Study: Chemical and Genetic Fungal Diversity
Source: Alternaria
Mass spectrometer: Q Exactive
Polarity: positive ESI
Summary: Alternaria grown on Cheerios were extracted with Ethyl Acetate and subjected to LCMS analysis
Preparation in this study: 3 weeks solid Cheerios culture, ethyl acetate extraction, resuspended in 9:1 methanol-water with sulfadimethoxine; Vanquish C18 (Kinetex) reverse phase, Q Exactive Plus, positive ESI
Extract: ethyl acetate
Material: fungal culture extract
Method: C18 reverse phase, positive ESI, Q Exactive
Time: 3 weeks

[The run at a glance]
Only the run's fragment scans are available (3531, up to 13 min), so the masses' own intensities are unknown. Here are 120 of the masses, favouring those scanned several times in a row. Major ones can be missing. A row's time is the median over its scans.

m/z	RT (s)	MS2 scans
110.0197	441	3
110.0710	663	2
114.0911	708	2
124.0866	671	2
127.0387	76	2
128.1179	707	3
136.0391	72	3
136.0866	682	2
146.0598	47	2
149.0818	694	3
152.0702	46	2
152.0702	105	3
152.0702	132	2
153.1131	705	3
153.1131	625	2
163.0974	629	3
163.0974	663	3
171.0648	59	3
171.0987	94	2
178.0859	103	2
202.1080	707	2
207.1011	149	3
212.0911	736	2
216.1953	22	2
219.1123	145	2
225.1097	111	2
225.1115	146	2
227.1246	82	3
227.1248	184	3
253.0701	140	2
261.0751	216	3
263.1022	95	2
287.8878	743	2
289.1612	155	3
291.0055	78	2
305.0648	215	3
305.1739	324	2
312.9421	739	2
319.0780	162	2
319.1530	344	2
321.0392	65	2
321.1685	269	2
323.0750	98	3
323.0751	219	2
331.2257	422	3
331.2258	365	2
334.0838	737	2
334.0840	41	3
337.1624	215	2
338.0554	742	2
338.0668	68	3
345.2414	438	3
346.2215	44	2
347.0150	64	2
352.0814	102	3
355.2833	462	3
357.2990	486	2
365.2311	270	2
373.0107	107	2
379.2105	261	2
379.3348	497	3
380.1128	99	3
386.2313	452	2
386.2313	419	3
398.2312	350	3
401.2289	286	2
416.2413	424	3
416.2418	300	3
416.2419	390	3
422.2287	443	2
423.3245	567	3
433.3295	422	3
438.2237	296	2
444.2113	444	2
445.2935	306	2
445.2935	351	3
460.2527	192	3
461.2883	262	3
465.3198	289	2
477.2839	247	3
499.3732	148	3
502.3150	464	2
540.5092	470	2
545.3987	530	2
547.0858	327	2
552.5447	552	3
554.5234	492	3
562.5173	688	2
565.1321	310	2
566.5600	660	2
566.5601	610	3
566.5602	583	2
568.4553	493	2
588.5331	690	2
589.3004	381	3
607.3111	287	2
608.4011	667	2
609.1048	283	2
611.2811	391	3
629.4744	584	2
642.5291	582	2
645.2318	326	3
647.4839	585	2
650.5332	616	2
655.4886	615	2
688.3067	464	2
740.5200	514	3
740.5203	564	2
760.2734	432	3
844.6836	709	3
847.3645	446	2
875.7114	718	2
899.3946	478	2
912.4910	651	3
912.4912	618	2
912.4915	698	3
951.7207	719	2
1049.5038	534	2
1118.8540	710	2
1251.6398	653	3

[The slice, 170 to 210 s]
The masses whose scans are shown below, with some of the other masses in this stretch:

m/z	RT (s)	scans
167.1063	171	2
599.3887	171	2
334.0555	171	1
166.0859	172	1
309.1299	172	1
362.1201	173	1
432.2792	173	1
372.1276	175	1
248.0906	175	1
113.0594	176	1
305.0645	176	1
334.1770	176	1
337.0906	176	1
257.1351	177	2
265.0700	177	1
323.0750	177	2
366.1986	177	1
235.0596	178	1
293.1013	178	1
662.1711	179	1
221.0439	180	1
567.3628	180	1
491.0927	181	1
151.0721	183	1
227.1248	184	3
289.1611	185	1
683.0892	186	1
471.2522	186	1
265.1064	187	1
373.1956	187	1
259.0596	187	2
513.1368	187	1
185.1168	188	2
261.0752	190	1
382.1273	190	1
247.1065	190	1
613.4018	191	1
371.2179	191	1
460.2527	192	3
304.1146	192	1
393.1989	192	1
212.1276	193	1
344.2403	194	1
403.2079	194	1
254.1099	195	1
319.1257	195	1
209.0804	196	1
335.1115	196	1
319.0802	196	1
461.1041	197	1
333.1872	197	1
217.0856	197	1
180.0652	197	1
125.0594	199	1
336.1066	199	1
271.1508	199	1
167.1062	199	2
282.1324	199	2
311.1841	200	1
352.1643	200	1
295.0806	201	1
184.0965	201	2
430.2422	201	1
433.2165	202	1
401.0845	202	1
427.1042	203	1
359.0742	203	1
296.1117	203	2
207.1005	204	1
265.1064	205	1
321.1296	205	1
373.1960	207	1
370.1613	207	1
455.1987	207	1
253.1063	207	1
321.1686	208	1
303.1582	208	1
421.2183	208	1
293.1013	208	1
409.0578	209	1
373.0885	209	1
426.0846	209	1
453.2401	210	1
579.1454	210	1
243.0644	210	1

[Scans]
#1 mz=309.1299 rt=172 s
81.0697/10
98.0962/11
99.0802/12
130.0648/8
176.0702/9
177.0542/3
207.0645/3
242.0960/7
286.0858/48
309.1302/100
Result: Best ion formula, uncertain: C14H22NaO6+. This ion alone may not settle the call.

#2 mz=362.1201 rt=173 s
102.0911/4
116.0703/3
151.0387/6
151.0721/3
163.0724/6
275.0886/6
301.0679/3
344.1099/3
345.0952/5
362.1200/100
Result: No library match. Formula candidates: C16H21NNaO7+ 0.64. Top candidate: [M+Na]+ of C16H21NO7. Assuming C16H21NNaO7+: peaks explained: 344.1099 C16H19NNaO6+, 301.0679 C14H14NaO6+, 275.0886 C13H16NaO5+, 163.0724 C8H12NaO2+, 151.0721 C7H12NaO2+, 151.0387 C8H7O3+, 116.0703 C5H10NO2+, 102.0911 C5H12NO+. Mass differences fit H2O to 344.1099.

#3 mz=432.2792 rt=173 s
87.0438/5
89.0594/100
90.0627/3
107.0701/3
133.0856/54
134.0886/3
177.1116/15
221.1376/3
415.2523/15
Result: [M+NH4]+ of C18H38O10, probably Nonaethylene glycol, OCCOCCOCCOCCOCCOCCOCCOCCOCCO. (p = 0.88). Class: Organooxygen compounds.
Fragment ions: m/z 415.2523 C18H39O10+ (NH3 lost); m/z 177.1116 C8H17O4+ (piece *CCOCCOCCOCCO); m/z 133.0856 C6H13O3+ (piece *CCOCCOCCO); m/z 89.0594 C4H9O2+ (piece *CCOCCO); m/z 87.0438 C4H7O2+
Candidates for C18H38O10 [M+NH4]+, with the chance of each: Nonaethylene glycol, OCCOCCOCCOCCOCCOCCOCCOCCOCCO: 88%; other: 12%

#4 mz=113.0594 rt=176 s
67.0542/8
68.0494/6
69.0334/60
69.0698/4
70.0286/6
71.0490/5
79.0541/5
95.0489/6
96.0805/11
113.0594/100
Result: The ion is C6H9O2+. (p = 1.00).
Fragment ions: m/z 113.0594 C6H9O2+ (precursor); m/z 95.0489 C6H7O+ (H2O lost); m/z 71.0490 C4H7O+ (C2H2O lost); m/z 69.0698 C5H9+ (CO2 lost); m/z 69.0334 C4H5O+ (C2H4O lost); m/z 67.0542 C5H7+ (CH2O2 lost)
Candidates for C6H10O3 [M+H-H2O]+, with the chance of each: (Hydroxyethyl)methacrylate, C=C(C)C(=O)OCCO: 39%; other: 61%

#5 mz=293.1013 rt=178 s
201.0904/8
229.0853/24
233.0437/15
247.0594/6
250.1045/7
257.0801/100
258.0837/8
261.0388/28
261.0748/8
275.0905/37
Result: C15H16O6, [M+H]+: Altenuene or an isomer (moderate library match). C1C(O)C(O)C=C2c3cc(OC)cc(O)c3C(=O)OC12C. Class: Organoheterocyclic compounds > Benzopyrans.
Fragment ions: m/z 275.0905 C15H15O5+ (H2O lost); m/z 257.0801 C15H13O4+ (2 H2O lost); m/z 229.0853 C14H13O3+ (CH2O2 + H2O lost); m/z 201.0904 C13H13O2+ (C2H4O4 lost)

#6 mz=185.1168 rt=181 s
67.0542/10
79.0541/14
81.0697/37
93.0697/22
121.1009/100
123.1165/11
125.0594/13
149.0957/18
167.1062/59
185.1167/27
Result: C10H17O3+; most likely C10H16O3 as [M+H]+. No structure assigned. (p = 0.94).
Fragment ions: m/z 185.1167 C10H17O3+ (precursor); m/z 167.1062 C10H15O2+ (H2O lost); m/z 149.0957 C10H13O+ (2 H2O lost); m/z 125.0594 C7H9O2+ (C3H8O lost); m/z 123.1165 C9H15+ (CH2O3 lost); m/z 121.1009 C9H13+ (CH2O2 + H2O lost); m/z 93.0697 C7H9+ (C3H8O3 lost); m/z 81.0697 C6H9+; m/z 79.0541 C6H7+; m/z 67.0542 C5H7+

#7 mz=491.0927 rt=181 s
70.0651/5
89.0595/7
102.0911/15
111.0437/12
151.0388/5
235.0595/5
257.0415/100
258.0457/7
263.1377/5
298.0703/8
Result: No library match. Formula candidates: C22H23N2O7S2+ 0.44. By mass alone: 111.0437 C6H7O2+, 102.0911 C5H12NO+, 89.0595 C4H9O2+, 70.0651 C4H8N+.

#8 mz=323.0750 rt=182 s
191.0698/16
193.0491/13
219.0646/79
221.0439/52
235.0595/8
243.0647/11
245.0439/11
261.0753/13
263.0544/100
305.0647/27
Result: The ion is C15H15O8+. (p = 1.00).
Fragment ions: m/z 305.0647 C15H13O7+ (H2O lost); m/z 263.0544 C13H11O6+ (C2H4O2 lost); m/z 261.0753 C14H13O5+ (CH2O3 lost); m/z 245.0439 C13H9O5+ (C2H6O3 lost); m/z 243.0647 C14H11O4+ (CH4O4 lost); m/z 235.0595 C12H11O5+ (C3H4O3 lost); m/z 221.0439 C11H9O5+; m/z 219.0646 C12H11O4+; m/z 193.0491 C10H9O4+; m/z 191.0698 C11H11O3+

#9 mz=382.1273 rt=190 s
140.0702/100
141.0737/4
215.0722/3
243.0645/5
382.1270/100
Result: The ion is best explained as C21H20NO6+.
Fragment ions: m/z 382.1270 C21H20NO6+ (precursor); m/z 243.0645 C14H11O4+; m/z 140.0702 C7H10NO2+

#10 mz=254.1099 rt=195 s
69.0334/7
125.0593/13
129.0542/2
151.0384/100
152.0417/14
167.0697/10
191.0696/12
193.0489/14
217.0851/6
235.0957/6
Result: C13H17O5+; most likely C13H16O5 as [M+H]+. No structure assigned. The selected precursor is its M+1 isotope peak. (p = 0.85)

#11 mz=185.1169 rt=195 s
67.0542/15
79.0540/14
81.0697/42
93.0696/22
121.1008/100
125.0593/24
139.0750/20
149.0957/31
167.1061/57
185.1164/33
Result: C10H17O3+; most likely C10H16O3 as [M+H]+. No structure assigned. (p = 0.93).
Fragment ions: m/z 185.1164 C10H17O3+ (precursor); m/z 167.1061 C10H15O2+ (H2O lost); m/z 149.0957 C10H13O+ (2 H2O lost); m/z 139.0750 C8H11O2+ (C2H6O lost); m/z 125.0593 C7H9O2+ (C3H8O lost); m/z 121.1008 C9H13+ (CH2O2 + H2O lost); m/z 93.0696 C7H9+ (C3H8O3 lost); m/z 81.0697 C6H9+; m/z 79.0540 C6H7+; m/z 67.0542 C5H7+

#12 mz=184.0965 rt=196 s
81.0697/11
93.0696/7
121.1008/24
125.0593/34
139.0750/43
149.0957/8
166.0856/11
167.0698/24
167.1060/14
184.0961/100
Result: The ion is C9H14NO3+. (p = 1.00).
Fragment ions: m/z 184.0961 C9H14NO3+ (precursor); m/z 167.0698 C9H11O3+ (NH3 lost); m/z 166.0856 C9H12NO2+ (H2O lost); m/z 139.0750 C8H11O2+ (CH3NO lost); m/z 125.0593 C7H9O2+ (C2H5NO lost); m/z 93.0696 C7H9+ (C2H5NO3 lost); m/z 81.0697 C6H9+

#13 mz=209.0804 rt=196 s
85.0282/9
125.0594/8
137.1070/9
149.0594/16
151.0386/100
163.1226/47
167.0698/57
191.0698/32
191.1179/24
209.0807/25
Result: C11H13O4+; most likely C11H12O4 as [M+H]+. No structure assigned. (p = 0.94).
Fragment ions: m/z 209.0807 C11H13O4+ (precursor); m/z 191.0698 C11H11O3+ (H2O lost); m/z 167.0698 C9H11O3+ (C2H2O lost); m/z 151.0386 C8H7O3+ (C3H6O lost); m/z 149.0594 C9H9O2+ (C2H4O2 lost); m/z 125.0594 C7H9O2+ (C4H4O2 lost); m/z 85.0282 C4H5O2+

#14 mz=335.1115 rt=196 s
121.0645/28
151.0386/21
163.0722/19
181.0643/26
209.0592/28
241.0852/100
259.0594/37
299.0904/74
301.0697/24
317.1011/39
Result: C17H19O7+; most likely C17H18O7 as [M+H]+. No structure assigned. (p = 0.94).
Fragment ions: m/z 317.1011 C17H17O6+ (H2O lost); m/z 301.0697 C16H13O6+; m/z 299.0904 C17H15O5+ (2 H2O lost); m/z 259.0594 C14H11O5+ (C3H8O2 lost); m/z 241.0852 C15H13O3+ (C2H6O4 lost); m/z 209.0592 C14H9O2+; m/z 181.0643 C13H9O+; m/z 151.0386 C8H7O3+; m/z 121.0645 C8H9O+

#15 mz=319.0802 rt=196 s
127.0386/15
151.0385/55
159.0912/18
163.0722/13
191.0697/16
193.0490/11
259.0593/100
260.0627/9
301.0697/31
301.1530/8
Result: The ion is C16H15O7+. (p = 1.00).
Fragment ions: m/z 301.0697 C16H13O6+ (H2O lost); m/z 259.0593 C14H11O5+ (C2H4O2 lost); m/z 193.0490 C10H9O4+; m/z 191.0697 C11H11O3+; m/z 151.0385 C8H7O3+; m/z 127.0386 C6H7O3+

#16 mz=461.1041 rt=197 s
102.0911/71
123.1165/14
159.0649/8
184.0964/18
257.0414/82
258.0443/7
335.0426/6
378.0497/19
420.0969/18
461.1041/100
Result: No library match. No confident formula. By mass alone: 159.0649 C7H11O4+, 123.1165 C9H15+, 102.0911 C5H12NO+.

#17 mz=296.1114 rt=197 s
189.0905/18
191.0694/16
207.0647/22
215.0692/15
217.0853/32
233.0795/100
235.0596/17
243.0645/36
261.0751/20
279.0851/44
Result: C14H18NO6+; most likely C14H14O6 as [M+NH4]+. No structure assigned. (p = 0.95).
Fragment ions: m/z 279.0851 C14H15O6+ (NH3 lost); m/z 261.0751 C14H13O5+ (H2O + NH3 lost); m/z 243.0645 C14H11O4+ (2 H2O + NH3 lost); m/z 235.0596 C12H11O5+ (C2H7NO lost); m/z 233.0795 C13H13O4+ (CH5NO2 lost); m/z 217.0853 C13H13O3+ (CH5NO3 lost); m/z 215.0692 C13H11O3+; m/z 207.0647 C11H11O4+ (C3H7NO2 lost); m/z 191.0694 C11H11O3+; m/z 189.0905 C12H13O2+

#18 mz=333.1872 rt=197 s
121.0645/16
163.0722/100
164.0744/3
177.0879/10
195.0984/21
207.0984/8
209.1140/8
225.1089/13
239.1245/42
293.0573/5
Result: C12H25N6O5+; most likely C12H24N6O5 as [M+H]+. No structure assigned. (p = 0.95).
Fragment ions: m/z 239.1245 C9H15N6O2+; m/z 177.0879 C7H9N6+; m/z 163.0722 C6H7N6+; m/z 121.0645 C8H9O+
Candidates for C12H24N6O5 [M+H]+, with the chance of each: COCN(COC)c1nc(NCO)nc(N(COC)COC)n1: 47%; COCNc1nc(N(CO)COC)nc(N(COC)COC)n1: 30%; other: 23%

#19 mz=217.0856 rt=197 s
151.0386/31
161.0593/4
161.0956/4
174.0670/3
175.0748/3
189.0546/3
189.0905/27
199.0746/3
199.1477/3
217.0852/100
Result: The ion is C13H13O3+. (p = 1.00).
Fragment ions: m/z 217.0852 C13H13O3+ (precursor); m/z 199.0746 C13H11O2+ (H2O lost); m/z 189.0905 C12H13O2+ (CO lost); m/z 189.0546 C11H9O3+ (C2H4 lost); m/z 175.0748 C11H11O2+ (C2H2O lost); m/z 161.0956 C11H13O+ (C2O2 lost); m/z 161.0593 C10H9O2+ (C3H4O lost); m/z 151.0386 C8H7O3+ (C5H6 lost)

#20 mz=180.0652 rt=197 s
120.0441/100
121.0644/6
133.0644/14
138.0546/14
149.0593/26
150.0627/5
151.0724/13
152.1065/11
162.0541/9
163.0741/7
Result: C9H10NO3+; most likely C9H9NO3 as [M+H]+. No structure assigned. (p = 0.98).
Fragment ions: m/z 162.0541 C9H8NO2+ (H2O lost); m/z 138.0546 C7H8NO2+ (C2H2O lost); m/z 121.0644 C8H9O+ (CHNO2 lost); m/z 120.0441 C7H6NO+ (C2H4O2 lost)
Candidates for C9H9NO3 [M+H]+, with the chance of each: N-Acetylanthranilic acid, CC(=O)Nc1ccccc1C(=O)O: 52%; 1-(3-hydroxy-3H-2,1-benzoxazol-1-yl)ethanone, CC(=O)N1OC(O)c2ccccc21: 7%; other: 41%

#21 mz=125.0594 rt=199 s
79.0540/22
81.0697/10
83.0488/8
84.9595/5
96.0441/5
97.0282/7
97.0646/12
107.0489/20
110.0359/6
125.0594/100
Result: The ion is C7H9O2+. (p = 1.00).
Fragment ions: m/z 125.0594 C7H9O2+ (precursor); m/z 110.0359 C6H6O2+•; m/z 107.0489 C7H7O+ (H2O lost); m/z 97.0646 C6H9O+ (CO lost); m/z 97.0282 C5H5O2+ (C2H4 lost); m/z 83.0488 C5H7O+ (C2H2O lost); m/z 81.0697 C6H9+ (CO2 lost); m/z 79.0540 C6H7+ (CH2O2 lost)

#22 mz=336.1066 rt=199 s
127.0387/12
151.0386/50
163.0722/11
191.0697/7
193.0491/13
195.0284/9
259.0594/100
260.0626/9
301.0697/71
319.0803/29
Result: Tentatively SEK-4b, Cc1cc(O)cc2c1C(=O)CC(O)(Cc1cc(O)cc(=O)o1)O2 (C16H14O7, [M+NH4]+). (p = 0.69). Class: Benzopyrans.
Fragment ions: m/z 319.0803 C16H15O7+ (NH3 lost); m/z 301.0697 C16H13O6+ (H2O + NH3 lost); m/z 259.0594 C14H11O5+ (C2H7NO2 lost); m/z 195.0284 C9H7O5+; m/z 193.0491 C10H9O4+; m/z 191.0697 C11H11O3+; m/z 151.0386 C8H7O3+; m/z 127.0387 C6H7O3+
Candidates for C16H14O7 [M+NH4]+, with the chance of each: SEK-4b, Cc1cc(O)cc2c1C(=O)CC(O)(Cc1cc(O)cc(=O)o1)O2: 69%; CC1(O)CC(=O)c2c(Cc3cc(O)cc(=O)o3)cc(O)cc2O1: 4%; other: 27%

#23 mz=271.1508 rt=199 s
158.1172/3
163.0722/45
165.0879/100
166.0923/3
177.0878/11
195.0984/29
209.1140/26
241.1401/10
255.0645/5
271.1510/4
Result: The ion is C12H24NaO5+. This ion alone may not settle the call. (p = 0.91).
Fragment ions: m/z 271.1510 C12H24NaO5+ (precursor); m/z 241.1401 C11H22NaO4+ (CH2O lost); m/z 209.1140 C10H18NaO3+ (C2H6O2 lost); m/z 195.0984 C9H16NaO3+ (C3H8O2 lost); m/z 165.0879 C8H14NaO2+

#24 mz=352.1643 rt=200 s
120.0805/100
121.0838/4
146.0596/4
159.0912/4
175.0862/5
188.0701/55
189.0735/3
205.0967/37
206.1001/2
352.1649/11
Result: [M+H]+, C20H21N3O3, NC(Cc1ccccc1)C(=O)NC(Cc1c[nH]c2ccccc12)C(=O)O, H-phe-trp-oh [level 2]. Belongs to Carboxylic acids and derivatives.
Fragment ions: m/z 352.1649 C20H22N3O3+ (precursor); m/z 205.0967 C11H13N2O2+ (piece *NC(Cc1c[nH]c2ccccc12)C(=O)O); m/z 188.0701 C11H10NO2+ (piece *C(Cc1c[nH]c2ccccc12)C(=O)O); m/z 175.0862 C10H11N2O+; m/z 159.0912 C10H11N2+ tryptophan immonium; m/z 146.0596 C9H8NO+; m/z 120.0805 C8H10N+ phenylalanine immonium

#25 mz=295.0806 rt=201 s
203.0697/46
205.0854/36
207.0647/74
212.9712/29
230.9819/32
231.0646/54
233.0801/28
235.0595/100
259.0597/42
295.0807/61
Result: The ion is C14H15O7+. (p = 0.99).
Fragment ions: m/z 295.0807 C14H15O7+ (precursor); m/z 259.0597 C14H11O5+ (2 H2O lost); m/z 235.0595 C12H11O5+ (C2H4O2 lost); m/z 233.0801 C13H13O4+ (CH2O3 lost); m/z 231.0646 C13H11O4+ (CH2O2 + H2O lost); m/z 207.0647 C11H11O4+ (C3H4O3 lost); m/z 205.0854 C12H13O3+ (C2H2O4 lost); m/z 203.0697 C12H11O3+ (C2H4O4 lost)

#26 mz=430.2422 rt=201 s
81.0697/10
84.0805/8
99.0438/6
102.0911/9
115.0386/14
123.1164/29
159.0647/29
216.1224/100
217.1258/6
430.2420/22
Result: The ion is C21H36NO8+. (p = 0.99). Class: Carboxylic acids and derivatives.
Fragment ions: m/z 430.2420 C21H36NO8+ (precursor); m/z 216.1224 C10H18NO4+; m/z 159.0647 C7H11O4+; m/z 123.1164 C9H15+; m/z 115.0386 C5H7O3+; m/z 102.0911 C5H12NO+; m/z 99.0438 C5H7O2+; m/z 84.0805 C5H10N+; m/z 81.0697 C6H9+

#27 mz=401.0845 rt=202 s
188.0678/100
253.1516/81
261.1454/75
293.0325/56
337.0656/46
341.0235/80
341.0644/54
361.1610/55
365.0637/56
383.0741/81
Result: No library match. No confident formula. Mass differences fit H2O to 383.0741, 2 H2O to 365.0637, C2H4O2 to 341.0644.

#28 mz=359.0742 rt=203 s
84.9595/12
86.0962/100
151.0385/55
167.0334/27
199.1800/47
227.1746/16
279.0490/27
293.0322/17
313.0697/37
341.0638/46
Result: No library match. No confident formula. Mass differences fit H2O to 341.0638, CH2O2 to 313.0697. By mass alone: 86.0962 C5H12N+. Often a marker: 86.0962 (leucine or isoleucine immonium); isomers are possible.

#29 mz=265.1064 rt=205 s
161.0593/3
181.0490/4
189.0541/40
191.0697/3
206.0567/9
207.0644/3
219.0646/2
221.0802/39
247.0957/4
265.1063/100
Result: The ion is C14H17O5+. (p = 1.00).
Fragment ions: m/z 265.1063 C14H17O5+ (precursor); m/z 247.0957 C14H15O4+ (H2O lost); m/z 221.0802 C12H13O4+ (C2H4O lost); m/z 219.0646 C12H11O4+ (C2H6O lost); m/z 207.0644 C11H11O4+ (C3H6O lost); m/z 206.0567 C11H10O4+•; m/z 191.0697 C11H11O3+ (C3H6O2 lost); m/z 189.0541 C11H9O3+ (C3H8O2 lost); m/z 181.0490 C9H9O4+ (C5H8O lost); m/z 161.0593 C10H9O2+

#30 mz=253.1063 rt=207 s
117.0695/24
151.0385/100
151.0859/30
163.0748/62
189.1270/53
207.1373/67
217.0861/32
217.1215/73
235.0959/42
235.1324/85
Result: C13H17O5+; most likely C13H16O5 as [M+H]+. No structure assigned. (p = 0.96).
Fragment ions: m/z 235.0959 C13H15O4+ (H2O lost); m/z 217.0861 C13H13O3+ (2 H2O lost); m/z 163.0748 C10H11O2+ (C3H6O3 lost); m/z 151.0385 C8H7O3+; m/z 117.0695 C9H9+

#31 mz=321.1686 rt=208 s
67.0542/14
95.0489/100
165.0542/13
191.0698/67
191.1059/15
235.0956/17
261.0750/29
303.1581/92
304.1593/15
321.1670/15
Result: C18H25O5+; most likely C18H24O5 as [M+H]+. No structure assigned. (p = 0.92).
Fragment ions: m/z 321.1670 C18H25O5+ (precursor); m/z 303.1581 C18H23O4+ (H2O lost); m/z 235.0956 C13H15O4+ (C5H10O lost); m/z 191.1059 C12H15O2+; m/z 191.0698 C11H11O3+; m/z 165.0542 C9H9O3+; m/z 95.0489 C6H7O+; m/z 67.0542 C5H7+

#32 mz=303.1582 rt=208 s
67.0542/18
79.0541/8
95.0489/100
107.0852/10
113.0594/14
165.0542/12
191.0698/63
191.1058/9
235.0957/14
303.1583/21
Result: Elutes with scan 31, and together they fit one molecule, C18H24O5, as [M+H]+ there and [M+H-H2O]+ here. So this ion is probably C18H23O4+.
Fragment ions: m/z 303.1583 C18H23O4+ (precursor); m/z 235.0957 C13H15O4+ (C5H8 lost); m/z 191.1058 C12H15O2+; m/z 191.0698 C11H11O3+; m/z 165.0542 C9H9O3+; m/z 113.0594 C6H9O2+; m/z 107.0852 C8H11+; m/z 95.0489 C6H7O+; m/z 79.0541 C6H7+; m/z 67.0542 C5H7+

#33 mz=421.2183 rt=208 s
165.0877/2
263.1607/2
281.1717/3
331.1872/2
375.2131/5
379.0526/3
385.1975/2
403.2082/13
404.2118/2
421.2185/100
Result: C21H34NaO7+; most likely C21H34O7 as [M+Na]+. No structure assigned. (p = 0.96).
Fragment ions: m/z 421.2185 C21H34NaO7+ (precursor); m/z 403.2082 C21H32NaO6+ (H2O lost); m/z 375.2131 C20H32NaO5+ (CH2O2 lost); m/z 331.1872 C18H28NaO4+ (C3H6O3 lost); m/z 281.1717 C14H26NaO4+; m/z 263.1607 C14H24NaO3+; m/z 165.0877 C8H14NaO2+

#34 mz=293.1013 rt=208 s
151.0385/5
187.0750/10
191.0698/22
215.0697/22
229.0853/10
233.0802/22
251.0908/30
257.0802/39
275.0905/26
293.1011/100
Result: C15H17O6+; most likely C15H16O6 as [M+H]+. No structure assigned. (p = 0.98).
Fragment ions: m/z 293.1011 C15H17O6+ (precursor); m/z 275.0905 C15H15O5+ (H2O lost); m/z 257.0802 C15H13O4+ (2 H2O lost); m/z 251.0908 C13H15O5+ (C2H2O lost); m/z 233.0802 C13H13O4+ (C2H4O2 lost); m/z 229.0853 C14H13O3+ (CH2O2 + H2O lost); m/z 215.0697 C13H11O3+ (C2H6O3 lost); m/z 191.0698 C11H11O3+; m/z 187.0750 C12H11O2+; m/z 151.0385 C8H7O3+

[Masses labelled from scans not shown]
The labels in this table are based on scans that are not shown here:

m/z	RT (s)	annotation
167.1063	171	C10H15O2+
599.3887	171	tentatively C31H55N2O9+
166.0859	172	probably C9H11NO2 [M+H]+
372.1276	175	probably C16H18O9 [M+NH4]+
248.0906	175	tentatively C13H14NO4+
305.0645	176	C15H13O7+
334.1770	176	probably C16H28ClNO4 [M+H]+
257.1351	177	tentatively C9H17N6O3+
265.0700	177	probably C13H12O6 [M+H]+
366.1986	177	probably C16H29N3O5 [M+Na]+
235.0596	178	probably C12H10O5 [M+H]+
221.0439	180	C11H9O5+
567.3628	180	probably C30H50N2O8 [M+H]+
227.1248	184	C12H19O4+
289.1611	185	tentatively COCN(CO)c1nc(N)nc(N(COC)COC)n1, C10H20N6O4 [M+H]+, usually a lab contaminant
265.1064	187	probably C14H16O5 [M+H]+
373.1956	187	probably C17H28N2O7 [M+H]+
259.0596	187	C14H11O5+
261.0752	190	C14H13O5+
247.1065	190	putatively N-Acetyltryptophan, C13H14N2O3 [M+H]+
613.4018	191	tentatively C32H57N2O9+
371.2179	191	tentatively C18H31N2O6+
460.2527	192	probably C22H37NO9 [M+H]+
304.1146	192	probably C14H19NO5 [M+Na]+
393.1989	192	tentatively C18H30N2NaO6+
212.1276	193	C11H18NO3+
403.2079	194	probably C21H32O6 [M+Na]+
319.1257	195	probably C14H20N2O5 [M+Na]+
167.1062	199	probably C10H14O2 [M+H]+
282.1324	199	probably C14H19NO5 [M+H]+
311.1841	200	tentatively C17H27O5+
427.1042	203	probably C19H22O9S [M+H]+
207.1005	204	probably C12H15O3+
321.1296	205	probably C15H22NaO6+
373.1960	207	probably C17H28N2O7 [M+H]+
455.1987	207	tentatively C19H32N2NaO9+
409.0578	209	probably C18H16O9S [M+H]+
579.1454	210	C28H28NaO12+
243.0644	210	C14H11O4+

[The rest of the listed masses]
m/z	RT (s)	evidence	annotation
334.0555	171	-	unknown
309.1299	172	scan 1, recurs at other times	tentatively C14H22NaO6+ (perhaps background, or a peak's tail)
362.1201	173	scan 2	unknown
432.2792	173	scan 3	likely Nonaethylene glycol, C18H38O10 [M+NH4]+, usually a lab contaminant
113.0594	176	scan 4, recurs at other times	C6H9O2+ (perhaps background, or a peak's tail)
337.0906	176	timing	probably [M+H-H2O]+ of the molecule that gives 372.1276 (C16H18O9)
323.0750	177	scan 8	C15H15O8+
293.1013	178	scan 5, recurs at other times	tentatively Altenuene or an isomer, C15H16O6 [M+H]+ (perhaps background, or a peak's tail)
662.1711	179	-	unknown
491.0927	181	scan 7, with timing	probably [2M+Na]+ of the molecule that gives 235.0596 (C12H10O5)
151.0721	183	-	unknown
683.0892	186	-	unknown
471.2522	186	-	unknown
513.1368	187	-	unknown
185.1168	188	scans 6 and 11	probably C10H16O3 [M+H]+
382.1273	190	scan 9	C21H20NO6+
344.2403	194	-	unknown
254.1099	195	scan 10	perhaps an isotope peak of C13H17O5+
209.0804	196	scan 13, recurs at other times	probably C11H12O4 [M+H]+ (perhaps background, or a peak's tail)
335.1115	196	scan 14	probably C17H18O7 [M+H]+
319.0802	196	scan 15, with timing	probably [M+H]+ of the molecule that gives 336.1066 (tentatively SEK-4b)
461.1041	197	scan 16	unknown
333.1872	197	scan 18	probably C12H24N6O5 [M+H]+
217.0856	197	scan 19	C13H13O3+
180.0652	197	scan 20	probably C9H9NO3 [M+H]+
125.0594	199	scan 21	C7H9O2+
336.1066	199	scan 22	tentatively SEK-4b, C16H14O7 [M+NH4]+
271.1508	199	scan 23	probably C12H24NaO5+
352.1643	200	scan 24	putatively H-phe-trp-oh, C20H21N3O3 [M+H]+
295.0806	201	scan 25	C14H15O7+
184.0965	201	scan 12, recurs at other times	C9H14NO3+ (perhaps background, or a peak's tail)
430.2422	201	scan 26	C21H36NO8+
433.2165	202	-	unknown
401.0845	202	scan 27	unknown
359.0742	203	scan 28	unknown
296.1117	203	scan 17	probably C14H14O6 [M+NH4]+
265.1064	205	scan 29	C14H17O5+
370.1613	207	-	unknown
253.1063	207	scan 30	probably C13H16O5 [M+H]+
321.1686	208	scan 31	probably C18H24O5 [M+H]+
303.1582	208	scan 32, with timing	probably [M+H-H2O]+ of the molecule that gives 321.1686 (C18H24O5)
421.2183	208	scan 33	probably C21H34O7 [M+Na]+
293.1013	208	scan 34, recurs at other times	probably C15H16O6 [M+H]+ (perhaps background, or a peak's tail)
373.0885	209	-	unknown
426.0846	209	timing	probably [M+NH4]+ of the molecule that gives 409.0578 (C18H16O9S)
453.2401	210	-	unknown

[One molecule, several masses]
- At 175 s, 2 masses probably come from one molecule, C16H18O9: 372.1276 [M+NH4]+ and 337.0906 [M+H-H2O]+.
- At 178 s, 2 masses probably come from one molecule, C12H10O5: 235.0596 [M+H]+ and 491.0927 [2M+Na]+.
- At 199 s, 2 masses probably come from one molecule, tentatively SEK-4b (C16H14O7): 336.1066 [M+NH4]+ and 319.0802 [M+H]+.
- At 208 s, 2 masses probably come from one molecule, C18H24O5: 321.1686 [M+H]+ and 303.1582 [M+H-H2O]+.
- At 209 s, 2 masses probably come from one molecule, C18H16O9S: 409.0578 [M+H]+ and 426.0846 [M+NH4]+.